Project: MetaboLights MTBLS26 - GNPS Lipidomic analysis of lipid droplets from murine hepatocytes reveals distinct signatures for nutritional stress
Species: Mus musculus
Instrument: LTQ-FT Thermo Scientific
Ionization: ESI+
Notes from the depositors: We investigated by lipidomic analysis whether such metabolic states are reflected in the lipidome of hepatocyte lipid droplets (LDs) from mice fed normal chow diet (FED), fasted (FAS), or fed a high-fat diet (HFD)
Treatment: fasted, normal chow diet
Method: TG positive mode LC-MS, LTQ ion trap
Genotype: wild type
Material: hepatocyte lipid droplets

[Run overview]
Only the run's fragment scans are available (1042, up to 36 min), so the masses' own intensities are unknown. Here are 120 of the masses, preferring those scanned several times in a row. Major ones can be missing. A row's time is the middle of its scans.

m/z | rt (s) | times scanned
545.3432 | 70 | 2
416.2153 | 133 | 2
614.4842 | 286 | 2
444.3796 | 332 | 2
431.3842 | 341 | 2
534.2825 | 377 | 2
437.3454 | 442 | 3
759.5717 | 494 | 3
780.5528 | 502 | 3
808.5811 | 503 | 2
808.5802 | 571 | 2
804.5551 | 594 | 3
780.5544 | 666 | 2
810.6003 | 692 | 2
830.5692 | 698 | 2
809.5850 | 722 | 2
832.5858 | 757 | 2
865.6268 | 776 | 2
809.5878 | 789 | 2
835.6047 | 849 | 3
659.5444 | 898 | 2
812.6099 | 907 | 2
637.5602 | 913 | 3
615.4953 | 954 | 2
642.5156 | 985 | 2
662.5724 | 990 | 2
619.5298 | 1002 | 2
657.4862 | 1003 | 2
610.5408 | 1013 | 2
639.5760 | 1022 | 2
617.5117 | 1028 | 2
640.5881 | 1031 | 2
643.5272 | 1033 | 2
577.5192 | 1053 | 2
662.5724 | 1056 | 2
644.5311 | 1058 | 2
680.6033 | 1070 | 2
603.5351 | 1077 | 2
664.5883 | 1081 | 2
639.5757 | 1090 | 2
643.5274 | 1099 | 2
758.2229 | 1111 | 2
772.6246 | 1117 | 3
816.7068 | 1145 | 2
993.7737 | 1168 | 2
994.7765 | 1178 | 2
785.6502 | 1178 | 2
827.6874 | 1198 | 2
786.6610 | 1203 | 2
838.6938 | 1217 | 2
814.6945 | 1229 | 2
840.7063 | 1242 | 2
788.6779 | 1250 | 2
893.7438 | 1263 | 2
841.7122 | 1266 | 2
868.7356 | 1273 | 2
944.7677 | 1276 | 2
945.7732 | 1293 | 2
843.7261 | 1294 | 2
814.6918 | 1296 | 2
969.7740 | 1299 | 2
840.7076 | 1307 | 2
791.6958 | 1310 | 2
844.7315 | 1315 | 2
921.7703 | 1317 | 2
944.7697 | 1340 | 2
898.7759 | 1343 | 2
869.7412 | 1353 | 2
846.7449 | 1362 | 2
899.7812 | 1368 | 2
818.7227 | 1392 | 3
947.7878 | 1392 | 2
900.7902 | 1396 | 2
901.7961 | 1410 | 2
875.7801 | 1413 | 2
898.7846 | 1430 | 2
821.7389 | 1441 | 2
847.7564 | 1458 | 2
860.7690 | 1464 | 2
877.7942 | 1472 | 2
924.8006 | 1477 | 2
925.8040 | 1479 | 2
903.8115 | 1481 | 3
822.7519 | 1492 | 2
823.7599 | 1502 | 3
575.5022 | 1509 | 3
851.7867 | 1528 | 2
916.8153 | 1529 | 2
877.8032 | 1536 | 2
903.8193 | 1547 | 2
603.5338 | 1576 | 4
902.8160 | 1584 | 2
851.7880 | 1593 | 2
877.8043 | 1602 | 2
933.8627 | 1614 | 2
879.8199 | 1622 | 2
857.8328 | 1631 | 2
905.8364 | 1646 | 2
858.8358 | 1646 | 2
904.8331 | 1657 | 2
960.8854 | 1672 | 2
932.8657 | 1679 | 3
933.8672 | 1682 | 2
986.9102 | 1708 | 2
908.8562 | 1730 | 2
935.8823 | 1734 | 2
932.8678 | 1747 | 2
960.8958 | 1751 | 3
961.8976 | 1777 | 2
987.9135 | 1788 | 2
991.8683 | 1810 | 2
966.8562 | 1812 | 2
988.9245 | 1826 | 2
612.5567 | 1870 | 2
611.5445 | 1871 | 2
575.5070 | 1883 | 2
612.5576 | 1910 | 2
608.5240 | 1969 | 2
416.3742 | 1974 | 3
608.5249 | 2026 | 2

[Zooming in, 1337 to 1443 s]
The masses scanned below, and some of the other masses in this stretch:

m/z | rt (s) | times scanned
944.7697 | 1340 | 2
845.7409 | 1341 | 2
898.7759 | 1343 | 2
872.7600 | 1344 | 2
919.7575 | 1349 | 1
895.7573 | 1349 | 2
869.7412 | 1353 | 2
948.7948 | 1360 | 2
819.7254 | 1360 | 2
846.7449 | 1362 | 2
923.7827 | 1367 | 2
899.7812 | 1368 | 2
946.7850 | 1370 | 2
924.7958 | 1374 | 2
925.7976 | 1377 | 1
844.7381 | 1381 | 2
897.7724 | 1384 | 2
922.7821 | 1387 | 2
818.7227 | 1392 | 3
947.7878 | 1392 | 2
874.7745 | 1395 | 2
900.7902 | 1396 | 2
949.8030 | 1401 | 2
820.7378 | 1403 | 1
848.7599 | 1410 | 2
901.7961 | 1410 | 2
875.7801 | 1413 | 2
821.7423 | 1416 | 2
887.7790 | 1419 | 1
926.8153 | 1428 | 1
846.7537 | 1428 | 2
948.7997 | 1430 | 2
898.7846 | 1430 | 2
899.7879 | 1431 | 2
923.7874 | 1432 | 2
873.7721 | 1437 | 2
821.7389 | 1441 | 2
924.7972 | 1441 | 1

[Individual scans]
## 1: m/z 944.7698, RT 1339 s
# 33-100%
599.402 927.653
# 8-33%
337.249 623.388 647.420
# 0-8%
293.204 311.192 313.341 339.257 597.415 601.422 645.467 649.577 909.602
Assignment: Tentative composition C61H102NO6+. Much of the strong signal is not assigned to this ion.

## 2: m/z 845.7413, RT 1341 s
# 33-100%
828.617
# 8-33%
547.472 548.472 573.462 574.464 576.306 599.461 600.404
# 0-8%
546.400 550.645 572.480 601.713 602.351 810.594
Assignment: Tentative composition C53H98NO6+. The selected precursor is its M+1 isotope peak.

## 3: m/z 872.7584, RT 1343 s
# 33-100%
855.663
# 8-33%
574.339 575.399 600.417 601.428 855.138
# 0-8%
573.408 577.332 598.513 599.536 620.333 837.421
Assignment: Tentative composition C55H100NO6+. The selected precursor is its M+2 isotope peak.

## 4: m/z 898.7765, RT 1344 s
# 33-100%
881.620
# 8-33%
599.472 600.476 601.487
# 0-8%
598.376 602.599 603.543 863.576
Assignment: Tentative composition C57H102NO6+. The selected precursor is its M+2 isotope peak.

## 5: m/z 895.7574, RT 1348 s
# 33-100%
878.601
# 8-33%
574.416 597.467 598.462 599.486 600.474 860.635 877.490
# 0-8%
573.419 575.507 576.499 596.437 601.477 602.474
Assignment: Tentative composition C57H100NO6+. The selected precursor is its M+1 isotope peak.

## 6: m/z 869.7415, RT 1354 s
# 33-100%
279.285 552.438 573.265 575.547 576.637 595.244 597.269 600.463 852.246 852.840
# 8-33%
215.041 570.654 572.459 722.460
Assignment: Tentative composition C55H98NO6+. The selected precursor is its M+1 isotope peak.

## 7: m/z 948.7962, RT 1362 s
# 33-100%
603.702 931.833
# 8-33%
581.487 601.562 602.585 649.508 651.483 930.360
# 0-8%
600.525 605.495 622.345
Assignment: Tentative composition C61H106NO6+. A better scan would help confirm this.

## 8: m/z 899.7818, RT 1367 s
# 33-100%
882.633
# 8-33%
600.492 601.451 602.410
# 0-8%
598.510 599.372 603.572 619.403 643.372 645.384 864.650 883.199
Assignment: Tentative composition C57H104NO6+. The selected precursor is its M+1 isotope peak.

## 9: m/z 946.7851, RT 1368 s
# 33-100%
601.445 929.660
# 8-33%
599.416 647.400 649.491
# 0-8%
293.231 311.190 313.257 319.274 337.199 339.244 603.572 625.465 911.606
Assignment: Tentative composition C61H104NO6+.
Peak formulas, by exact mass: 293.231 C15H33O5+; 337.199 C19H29O5+; 601.445 C37H61O6+

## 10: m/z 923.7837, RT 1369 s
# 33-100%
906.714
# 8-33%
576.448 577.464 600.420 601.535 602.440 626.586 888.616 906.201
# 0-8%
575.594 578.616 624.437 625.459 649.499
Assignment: Tentative composition C59H104NO6+. The selected precursor is its M+1 isotope peak.

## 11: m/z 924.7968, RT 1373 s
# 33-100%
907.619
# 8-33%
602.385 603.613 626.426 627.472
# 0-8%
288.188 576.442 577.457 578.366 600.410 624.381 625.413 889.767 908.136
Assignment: Tentative composition C59H104NO6+. The selected precursor is its M+2 isotope peak.

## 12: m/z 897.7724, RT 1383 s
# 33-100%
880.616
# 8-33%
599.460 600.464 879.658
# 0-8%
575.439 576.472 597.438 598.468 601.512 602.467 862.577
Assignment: Tentative composition C57H102NO6+. The selected precursor is its M+1 isotope peak.

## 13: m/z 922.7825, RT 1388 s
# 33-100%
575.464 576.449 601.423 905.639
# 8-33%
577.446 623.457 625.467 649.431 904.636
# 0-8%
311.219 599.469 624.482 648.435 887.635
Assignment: Tentative composition C59H104NO6+. Much of the strong signal is not assigned to this ion.

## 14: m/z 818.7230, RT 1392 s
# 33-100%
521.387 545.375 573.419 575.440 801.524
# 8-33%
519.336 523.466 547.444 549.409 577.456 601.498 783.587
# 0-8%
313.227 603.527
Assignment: Tentative composition C51H96NO6+. Much of the strong signal is not assigned to this ion.

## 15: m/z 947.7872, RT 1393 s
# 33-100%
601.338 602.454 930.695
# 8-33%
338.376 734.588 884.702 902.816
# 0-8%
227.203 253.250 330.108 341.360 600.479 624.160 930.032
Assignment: Tentative composition C61H104NO6+. The selected precursor is its M+1 isotope peak.

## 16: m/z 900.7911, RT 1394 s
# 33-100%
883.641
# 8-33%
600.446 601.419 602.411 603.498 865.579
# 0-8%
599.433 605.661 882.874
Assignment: Tentative composition C57H104NO6+. The selected precursor is its M+2 isotope peak.

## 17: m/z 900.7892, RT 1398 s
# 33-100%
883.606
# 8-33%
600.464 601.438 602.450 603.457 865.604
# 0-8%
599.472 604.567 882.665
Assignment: Tentative composition C57H104NO6+. The selected precursor is its M+2 isotope peak.

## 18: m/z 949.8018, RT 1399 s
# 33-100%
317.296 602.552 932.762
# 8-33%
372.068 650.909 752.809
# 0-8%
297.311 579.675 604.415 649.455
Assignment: Tentative composition C61H106NO6+. The selected precursor is its M+1 isotope peak.

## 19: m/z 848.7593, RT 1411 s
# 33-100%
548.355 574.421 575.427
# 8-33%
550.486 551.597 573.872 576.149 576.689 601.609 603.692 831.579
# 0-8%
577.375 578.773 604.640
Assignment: Tentative composition C53H100NO6+. The selected precursor is its M+2 isotope peak.

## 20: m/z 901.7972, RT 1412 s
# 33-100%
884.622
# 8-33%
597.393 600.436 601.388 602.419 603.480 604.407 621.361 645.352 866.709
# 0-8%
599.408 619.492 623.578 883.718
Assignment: Tentative composition C56H105N2O6+. This ion alone may not settle the call. Much of the strong signal is not assigned to this ion.

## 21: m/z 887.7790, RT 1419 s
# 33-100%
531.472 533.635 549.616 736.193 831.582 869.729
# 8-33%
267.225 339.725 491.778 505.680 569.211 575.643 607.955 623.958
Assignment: Tentative composition C55H103N2O6+. This ion alone may not settle the call.

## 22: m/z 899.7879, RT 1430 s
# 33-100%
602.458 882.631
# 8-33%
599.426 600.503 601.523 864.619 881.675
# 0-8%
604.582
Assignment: Tentative composition C57H104NO6+. The selected precursor is its M+1 isotope peak.

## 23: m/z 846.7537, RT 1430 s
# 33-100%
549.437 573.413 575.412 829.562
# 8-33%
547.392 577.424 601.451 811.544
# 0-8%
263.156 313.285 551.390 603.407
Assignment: Tentative composition C53H100NO6+. A better scan would help confirm this. Much of the strong signal is not assigned to this ion.

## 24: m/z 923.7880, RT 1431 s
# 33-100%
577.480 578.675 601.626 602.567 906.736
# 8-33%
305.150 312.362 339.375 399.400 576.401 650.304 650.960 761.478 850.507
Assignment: Tentative composition C59H104NO6+. The selected precursor is its M+1 isotope peak.

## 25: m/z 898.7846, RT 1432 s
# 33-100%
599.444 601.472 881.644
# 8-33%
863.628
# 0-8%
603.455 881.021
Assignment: Tentative composition C57H104NO6+. A better scan would help confirm this. Much of the strong signal is not assigned to this ion.

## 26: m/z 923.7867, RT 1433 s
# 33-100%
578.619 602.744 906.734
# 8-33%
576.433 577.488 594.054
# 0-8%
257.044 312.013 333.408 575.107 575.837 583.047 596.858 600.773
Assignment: Tentative composition C59H104NO6+. The selected precursor is its M+1 isotope peak.

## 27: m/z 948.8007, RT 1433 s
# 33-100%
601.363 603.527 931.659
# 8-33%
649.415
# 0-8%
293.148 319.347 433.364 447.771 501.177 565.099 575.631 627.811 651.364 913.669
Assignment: Tentative composition C61H106NO6+. Much of the strong signal is not assigned to this ion.

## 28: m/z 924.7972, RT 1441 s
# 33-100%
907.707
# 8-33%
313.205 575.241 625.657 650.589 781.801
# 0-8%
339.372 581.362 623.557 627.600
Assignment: Tentative composition C59H106NO6+. A better scan would help confirm this. Much of the strong signal is not assigned to this ion.

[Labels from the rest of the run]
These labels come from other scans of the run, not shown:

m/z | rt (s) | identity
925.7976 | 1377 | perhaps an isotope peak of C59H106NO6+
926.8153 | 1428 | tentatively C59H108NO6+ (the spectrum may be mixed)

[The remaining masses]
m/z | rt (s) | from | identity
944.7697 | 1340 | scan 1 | tentatively C61H102NO6+ (the spectrum may be mixed)
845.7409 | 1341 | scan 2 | perhaps an isotope peak of C53H98NO6+
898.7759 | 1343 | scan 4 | perhaps an isotope peak of C57H102NO6+
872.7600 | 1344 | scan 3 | perhaps an isotope peak of C55H100NO6+
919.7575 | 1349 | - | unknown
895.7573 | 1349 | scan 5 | perhaps an isotope peak of C57H100NO6+
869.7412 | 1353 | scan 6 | perhaps an isotope peak of C55H98NO6+
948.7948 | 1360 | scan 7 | tentatively C61H106NO6+
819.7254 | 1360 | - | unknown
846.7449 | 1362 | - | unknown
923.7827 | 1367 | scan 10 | perhaps an isotope peak of C59H104NO6+
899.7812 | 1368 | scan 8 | perhaps an isotope peak of C57H104NO6+
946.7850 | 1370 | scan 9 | tentatively C61H104NO6+
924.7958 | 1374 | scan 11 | perhaps an isotope peak of C59H104NO6+
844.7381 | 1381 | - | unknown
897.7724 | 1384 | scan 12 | perhaps an isotope peak of C57H102NO6+
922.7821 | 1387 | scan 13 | tentatively C59H104NO6+ (the spectrum may be mixed)
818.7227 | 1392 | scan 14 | tentatively C51H96NO6+ (the spectrum may be mixed)
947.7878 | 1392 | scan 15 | perhaps an isotope peak of C61H104NO6+
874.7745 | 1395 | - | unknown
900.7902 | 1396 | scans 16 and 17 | perhaps an isotope peak of C57H104NO6+
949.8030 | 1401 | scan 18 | perhaps an isotope peak of C61H106NO6+
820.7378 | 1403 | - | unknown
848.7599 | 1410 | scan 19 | perhaps an isotope peak of C53H100NO6+
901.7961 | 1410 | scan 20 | tentatively C56H105N2O6+ (the spectrum may be mixed)
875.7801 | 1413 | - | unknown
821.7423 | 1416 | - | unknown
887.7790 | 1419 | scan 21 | tentatively C55H103N2O6+
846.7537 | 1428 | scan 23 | tentatively C53H100NO6+ (the spectrum may be mixed)
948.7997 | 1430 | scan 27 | tentatively C61H106NO6+ (the spectrum may be mixed)
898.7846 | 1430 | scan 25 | tentatively C57H104NO6+ (the spectrum may be mixed)
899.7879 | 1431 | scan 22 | perhaps an isotope peak of C57H104NO6+
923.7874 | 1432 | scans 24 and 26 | perhaps an isotope peak of C59H104NO6+
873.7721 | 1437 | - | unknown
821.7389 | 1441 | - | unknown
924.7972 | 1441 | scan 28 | tentatively C59H106NO6+ (the spectrum may be mixed)